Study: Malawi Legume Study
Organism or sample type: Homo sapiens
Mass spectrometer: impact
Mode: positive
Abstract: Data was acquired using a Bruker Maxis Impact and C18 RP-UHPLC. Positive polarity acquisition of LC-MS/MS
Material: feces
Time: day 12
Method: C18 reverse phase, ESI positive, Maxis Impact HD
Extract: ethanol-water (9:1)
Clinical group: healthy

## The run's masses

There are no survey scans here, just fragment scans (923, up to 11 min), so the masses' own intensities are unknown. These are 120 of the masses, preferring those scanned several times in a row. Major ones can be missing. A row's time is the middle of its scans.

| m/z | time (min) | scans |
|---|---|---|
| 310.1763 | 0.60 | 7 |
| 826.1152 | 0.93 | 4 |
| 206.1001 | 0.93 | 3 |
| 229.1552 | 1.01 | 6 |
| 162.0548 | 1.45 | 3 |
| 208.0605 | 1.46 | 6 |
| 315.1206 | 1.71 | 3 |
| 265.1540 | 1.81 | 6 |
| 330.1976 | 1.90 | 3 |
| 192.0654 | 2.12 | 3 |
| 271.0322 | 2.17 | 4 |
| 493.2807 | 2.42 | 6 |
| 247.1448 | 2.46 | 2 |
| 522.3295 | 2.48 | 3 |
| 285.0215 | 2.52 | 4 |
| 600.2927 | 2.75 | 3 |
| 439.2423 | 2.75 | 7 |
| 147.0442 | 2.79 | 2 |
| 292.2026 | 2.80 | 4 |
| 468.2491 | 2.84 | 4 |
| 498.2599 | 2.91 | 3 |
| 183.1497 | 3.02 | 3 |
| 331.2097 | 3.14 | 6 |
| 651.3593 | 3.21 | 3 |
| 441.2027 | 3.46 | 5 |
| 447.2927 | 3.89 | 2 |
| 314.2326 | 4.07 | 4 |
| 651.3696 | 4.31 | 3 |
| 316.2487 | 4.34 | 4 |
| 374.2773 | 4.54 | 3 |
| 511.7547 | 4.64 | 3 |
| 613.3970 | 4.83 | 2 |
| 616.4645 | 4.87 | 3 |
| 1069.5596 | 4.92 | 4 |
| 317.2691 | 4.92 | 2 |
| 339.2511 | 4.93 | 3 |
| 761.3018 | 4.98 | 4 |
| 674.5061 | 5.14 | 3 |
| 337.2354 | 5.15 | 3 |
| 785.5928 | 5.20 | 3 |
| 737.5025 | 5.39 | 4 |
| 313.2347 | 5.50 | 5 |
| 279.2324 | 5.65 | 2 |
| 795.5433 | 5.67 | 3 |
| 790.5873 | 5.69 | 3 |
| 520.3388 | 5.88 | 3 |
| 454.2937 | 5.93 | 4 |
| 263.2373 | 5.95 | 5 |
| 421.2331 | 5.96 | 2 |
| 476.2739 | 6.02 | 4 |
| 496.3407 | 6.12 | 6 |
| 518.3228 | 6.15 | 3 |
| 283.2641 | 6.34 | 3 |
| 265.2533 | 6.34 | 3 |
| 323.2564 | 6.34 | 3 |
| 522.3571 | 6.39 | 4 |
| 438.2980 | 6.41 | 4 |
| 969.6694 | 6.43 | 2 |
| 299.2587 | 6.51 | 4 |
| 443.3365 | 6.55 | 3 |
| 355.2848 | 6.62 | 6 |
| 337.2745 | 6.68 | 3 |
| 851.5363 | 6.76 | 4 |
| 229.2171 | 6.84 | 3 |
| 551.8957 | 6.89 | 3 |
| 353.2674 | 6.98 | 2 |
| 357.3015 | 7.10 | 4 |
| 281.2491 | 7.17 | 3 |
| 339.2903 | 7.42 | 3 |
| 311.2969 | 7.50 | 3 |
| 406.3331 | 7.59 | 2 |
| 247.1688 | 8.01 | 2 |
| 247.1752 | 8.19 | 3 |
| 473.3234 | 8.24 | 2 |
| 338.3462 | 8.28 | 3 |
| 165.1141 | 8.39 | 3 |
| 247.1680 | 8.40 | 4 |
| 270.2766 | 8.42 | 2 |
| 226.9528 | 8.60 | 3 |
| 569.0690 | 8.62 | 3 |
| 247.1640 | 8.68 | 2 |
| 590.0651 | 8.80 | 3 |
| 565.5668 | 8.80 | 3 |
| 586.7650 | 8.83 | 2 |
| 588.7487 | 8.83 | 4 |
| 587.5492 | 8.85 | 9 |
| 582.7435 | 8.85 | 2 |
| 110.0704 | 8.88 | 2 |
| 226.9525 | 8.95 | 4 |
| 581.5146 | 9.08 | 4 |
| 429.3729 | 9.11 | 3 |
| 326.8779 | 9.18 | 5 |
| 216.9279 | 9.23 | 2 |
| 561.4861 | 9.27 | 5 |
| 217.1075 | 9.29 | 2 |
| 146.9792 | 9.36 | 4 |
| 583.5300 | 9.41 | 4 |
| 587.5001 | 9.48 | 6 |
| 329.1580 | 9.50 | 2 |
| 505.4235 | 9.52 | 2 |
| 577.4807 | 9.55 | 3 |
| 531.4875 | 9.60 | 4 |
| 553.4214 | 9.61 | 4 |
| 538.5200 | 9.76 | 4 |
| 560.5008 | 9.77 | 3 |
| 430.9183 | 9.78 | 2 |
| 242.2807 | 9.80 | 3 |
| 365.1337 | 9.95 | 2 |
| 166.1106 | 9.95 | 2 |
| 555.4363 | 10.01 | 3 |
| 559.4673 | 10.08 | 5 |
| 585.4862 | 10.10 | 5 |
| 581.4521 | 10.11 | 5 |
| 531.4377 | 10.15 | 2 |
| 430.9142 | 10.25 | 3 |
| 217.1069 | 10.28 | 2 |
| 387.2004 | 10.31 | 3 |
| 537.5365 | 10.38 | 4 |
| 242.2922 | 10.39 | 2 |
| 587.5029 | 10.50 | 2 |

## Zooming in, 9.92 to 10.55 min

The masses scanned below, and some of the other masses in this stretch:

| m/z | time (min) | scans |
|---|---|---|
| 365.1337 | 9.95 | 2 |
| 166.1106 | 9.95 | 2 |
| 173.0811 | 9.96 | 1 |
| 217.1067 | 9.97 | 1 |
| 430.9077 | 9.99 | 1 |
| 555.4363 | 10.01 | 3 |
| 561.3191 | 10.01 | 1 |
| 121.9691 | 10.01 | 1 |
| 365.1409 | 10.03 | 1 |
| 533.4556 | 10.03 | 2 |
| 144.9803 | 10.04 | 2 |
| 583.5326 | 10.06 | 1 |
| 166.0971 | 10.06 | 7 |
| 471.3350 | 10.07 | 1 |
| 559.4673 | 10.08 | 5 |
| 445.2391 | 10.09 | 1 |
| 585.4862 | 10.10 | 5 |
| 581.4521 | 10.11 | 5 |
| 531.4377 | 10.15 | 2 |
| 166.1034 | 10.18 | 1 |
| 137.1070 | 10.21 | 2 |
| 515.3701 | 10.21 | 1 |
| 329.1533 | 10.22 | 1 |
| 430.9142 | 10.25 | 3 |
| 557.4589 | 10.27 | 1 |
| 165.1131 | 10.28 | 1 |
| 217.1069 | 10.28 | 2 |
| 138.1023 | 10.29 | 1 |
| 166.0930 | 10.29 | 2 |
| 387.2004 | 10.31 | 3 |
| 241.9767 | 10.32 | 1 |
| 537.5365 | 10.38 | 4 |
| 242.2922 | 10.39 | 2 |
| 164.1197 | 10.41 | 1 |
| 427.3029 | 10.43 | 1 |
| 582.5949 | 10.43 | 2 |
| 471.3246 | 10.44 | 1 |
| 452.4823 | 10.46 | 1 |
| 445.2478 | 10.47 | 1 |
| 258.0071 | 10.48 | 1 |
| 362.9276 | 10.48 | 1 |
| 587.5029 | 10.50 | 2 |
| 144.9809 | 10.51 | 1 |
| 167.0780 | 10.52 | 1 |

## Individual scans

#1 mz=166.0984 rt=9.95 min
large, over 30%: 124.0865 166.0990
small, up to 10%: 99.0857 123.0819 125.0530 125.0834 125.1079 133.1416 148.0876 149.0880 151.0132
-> Ion C8H12N3O+, likely [M+H]+ of C8H11N3O; structure open. This scan alone may not settle the call.
Peak formulas, by exact mass:
  124.0865 C6H10N3+
  166.0990 C8H12N3O+ (precursor)

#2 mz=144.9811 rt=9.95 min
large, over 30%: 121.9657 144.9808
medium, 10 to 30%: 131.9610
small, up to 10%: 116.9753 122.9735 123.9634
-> Reads as inorganic or metal-containing ion.

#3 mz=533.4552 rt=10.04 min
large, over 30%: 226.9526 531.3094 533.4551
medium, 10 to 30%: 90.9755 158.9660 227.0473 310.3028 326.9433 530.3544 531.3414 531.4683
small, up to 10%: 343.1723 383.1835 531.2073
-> Best ion formula, uncertain: C32H62NaO4+. Another ion of the same compound would help confirm this. Some main peaks are unassigned, so the spectrum may be mixed.

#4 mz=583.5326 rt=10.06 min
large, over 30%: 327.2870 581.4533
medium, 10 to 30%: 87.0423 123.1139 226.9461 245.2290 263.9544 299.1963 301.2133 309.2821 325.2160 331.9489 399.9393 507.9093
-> Best ion formula, uncertain: C36H71O5+. This scan alone may not settle the call. Some main peaks are unassigned, so the spectrum may be mixed.

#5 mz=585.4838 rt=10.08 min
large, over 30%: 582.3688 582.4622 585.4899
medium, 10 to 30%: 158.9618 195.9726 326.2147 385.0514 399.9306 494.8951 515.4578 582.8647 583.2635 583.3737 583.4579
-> Best ion formula, uncertain: C36H66NaO4+. This scan alone may not settle the call. Some main peaks are unassigned, so the spectrum may be mixed.

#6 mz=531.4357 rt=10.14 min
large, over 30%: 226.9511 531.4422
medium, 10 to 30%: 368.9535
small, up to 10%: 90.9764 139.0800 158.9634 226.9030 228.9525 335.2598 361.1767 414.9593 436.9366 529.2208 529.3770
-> Best ion formula, uncertain: C32H60NaO4+. Another ion of the same compound would help confirm this.

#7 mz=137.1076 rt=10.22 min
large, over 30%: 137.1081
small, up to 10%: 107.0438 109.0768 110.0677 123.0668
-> Ion C8H13N2+, likely [M+H]+ of C8H12N2; structure open.

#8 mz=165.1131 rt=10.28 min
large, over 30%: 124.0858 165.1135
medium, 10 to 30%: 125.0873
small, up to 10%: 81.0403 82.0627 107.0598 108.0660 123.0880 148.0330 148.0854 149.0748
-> Best ion formula, uncertain: C8H13N4+. This scan alone may not settle the call.
Peak formulas, by exact mass:
  107.0598 C6H7N2+
  124.0858 C6H10N3+
  165.1135 C8H13N4+ (precursor)

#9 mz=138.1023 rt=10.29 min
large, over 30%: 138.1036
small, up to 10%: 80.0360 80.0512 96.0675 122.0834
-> Ion C7H12N3+, likely [M+H]+ of C7H11N3; structure open.
Possible structures for C7H11N3 [M+H]+ (probability):
  11% N-methyl-1-(4-methyl-1H-pyrazin-3-yl)methanimine, CN=CC1=CNC=CN1C
  89% other

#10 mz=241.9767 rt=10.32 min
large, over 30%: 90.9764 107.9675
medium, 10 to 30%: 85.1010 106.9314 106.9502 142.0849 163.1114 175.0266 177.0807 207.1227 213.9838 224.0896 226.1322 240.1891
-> Best ion formula, uncertain: C10H6KNO2P+. This scan alone may not settle the call.

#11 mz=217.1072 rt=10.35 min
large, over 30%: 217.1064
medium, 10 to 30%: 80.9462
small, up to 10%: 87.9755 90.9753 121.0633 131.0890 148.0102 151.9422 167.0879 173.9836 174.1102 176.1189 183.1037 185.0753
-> Reads as inorganic or metal-containing ion. This scan alone may not settle the call.

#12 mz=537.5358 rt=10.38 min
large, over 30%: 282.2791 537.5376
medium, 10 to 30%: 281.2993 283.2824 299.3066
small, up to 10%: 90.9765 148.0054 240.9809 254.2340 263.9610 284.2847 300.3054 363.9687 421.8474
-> [M+H]+ of C34H68N2O2; a weak lead is N-[2-(hexadecanoylamino)ethyl]hexadecanamide, CCCCCCCCCCCCCCCC(=O)NCCNC(=O)CCCCCCCCCCCCCCC or something close to it. Likely class: Fatty Acyls. This scan alone may not settle the call.
Peak formulas, by exact mass:
  282.2791 C18H36NO+
  299.3066 C18H39N2O+
  537.5376 C34H69N2O2+ (precursor)

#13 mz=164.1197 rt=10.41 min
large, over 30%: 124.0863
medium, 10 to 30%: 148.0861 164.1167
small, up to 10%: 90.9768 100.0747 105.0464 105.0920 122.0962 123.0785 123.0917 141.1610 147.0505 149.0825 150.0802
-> Best ion formula, uncertain: C9H14N3+.
Peak formulas, by exact mass:
  122.0962 C8H12N+
  123.0917 C7H11N2+
  124.0863 C6H10N3+
  148.0861 C8H10N3+
  164.1167 C9H14N3+ (precursor)

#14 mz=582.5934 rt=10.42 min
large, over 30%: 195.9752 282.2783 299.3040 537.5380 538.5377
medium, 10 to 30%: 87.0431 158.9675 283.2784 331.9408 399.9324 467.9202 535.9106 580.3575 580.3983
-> Best ion formula, uncertain: C36H76N3O2+. This scan alone may not settle the call.

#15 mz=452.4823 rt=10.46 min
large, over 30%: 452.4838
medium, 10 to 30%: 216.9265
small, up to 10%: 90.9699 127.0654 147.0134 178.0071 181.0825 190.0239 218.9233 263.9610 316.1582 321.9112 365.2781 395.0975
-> Best ion formula, uncertain: C30H62NO+. This scan alone may not settle the call.

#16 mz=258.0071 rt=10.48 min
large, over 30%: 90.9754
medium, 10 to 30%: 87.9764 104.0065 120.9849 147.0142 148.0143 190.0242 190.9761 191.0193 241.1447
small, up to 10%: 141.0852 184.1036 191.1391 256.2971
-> Reads as inorganic or metal-containing ion. This scan alone may not settle the call.

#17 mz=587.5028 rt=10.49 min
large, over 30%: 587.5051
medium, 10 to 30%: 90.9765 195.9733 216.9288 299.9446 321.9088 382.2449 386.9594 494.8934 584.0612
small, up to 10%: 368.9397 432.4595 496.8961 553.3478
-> Best ion formula, uncertain: C36H68NaO4+. Another ion of the same compound would help confirm this.

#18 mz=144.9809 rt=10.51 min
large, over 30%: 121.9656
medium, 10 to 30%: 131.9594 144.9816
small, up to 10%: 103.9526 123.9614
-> Reads as inorganic or metal-containing ion.

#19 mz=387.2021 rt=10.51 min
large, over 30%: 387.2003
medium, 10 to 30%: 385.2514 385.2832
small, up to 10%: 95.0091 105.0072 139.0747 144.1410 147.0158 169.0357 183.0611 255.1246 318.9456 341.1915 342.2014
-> Best ion formula, uncertain: C20H27N4O4+. This scan alone may not settle the call.

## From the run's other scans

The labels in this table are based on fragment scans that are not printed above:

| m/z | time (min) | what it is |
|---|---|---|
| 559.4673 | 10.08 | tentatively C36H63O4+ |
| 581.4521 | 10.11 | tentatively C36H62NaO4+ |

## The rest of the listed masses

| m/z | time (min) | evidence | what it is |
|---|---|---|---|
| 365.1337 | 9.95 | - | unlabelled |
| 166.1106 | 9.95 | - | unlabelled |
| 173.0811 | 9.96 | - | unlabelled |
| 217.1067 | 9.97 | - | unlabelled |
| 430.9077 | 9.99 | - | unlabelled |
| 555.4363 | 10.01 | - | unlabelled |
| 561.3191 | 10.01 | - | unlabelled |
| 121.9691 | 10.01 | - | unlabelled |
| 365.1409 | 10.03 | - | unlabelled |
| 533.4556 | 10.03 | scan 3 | tentatively C32H62NaO4+ (the spectrum may be mixed) |
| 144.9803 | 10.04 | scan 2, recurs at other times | probably an inorganic or metal-containing ion (perhaps background, or a peak's tail) |
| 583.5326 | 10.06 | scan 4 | tentatively C36H71O5+ (the spectrum may be mixed) |
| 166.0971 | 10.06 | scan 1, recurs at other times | probably C8H11N3O [M+H]+ (perhaps background, or a peak's tail) |
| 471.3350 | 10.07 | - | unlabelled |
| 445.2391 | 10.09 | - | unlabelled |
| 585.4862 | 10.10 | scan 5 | tentatively C36H66NaO4+ (the spectrum may be mixed) |
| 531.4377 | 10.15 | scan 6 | tentatively C32H60NaO4+ |
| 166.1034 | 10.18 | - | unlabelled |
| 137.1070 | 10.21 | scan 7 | probably C8H12N2 [M+H]+ |
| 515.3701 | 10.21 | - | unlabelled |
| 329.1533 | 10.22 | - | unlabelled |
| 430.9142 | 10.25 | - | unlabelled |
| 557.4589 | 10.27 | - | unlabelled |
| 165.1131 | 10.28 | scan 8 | tentatively C8H13N4+ |
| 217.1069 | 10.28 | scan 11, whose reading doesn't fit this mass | unlabelled |
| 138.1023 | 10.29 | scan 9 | probably C7H11N3 [M+H]+ |
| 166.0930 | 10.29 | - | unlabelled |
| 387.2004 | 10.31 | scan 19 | tentatively C20H27N4O4+ |
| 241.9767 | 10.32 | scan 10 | tentatively C10H6KNO2P+ |
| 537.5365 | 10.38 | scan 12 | tentatively N-[2-(hexadecanoylamino)ethyl]hexadecanamide or an isomer, C34H68N2O2 [M+H]+, usually a lab contaminant |
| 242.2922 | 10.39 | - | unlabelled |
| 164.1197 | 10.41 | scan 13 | tentatively C9H14N3+ |
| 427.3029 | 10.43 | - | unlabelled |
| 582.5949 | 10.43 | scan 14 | tentatively C36H76N3O2+ |
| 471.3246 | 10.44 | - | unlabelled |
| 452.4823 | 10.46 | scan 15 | tentatively C30H62NO+ |
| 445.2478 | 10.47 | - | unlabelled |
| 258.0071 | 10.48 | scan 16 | probably an inorganic or metal-containing ion |
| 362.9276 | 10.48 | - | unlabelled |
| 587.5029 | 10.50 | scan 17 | tentatively C36H68NaO4+ |
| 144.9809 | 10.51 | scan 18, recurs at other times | probably an inorganic or metal-containing ion (perhaps background, or a peak's tail) |
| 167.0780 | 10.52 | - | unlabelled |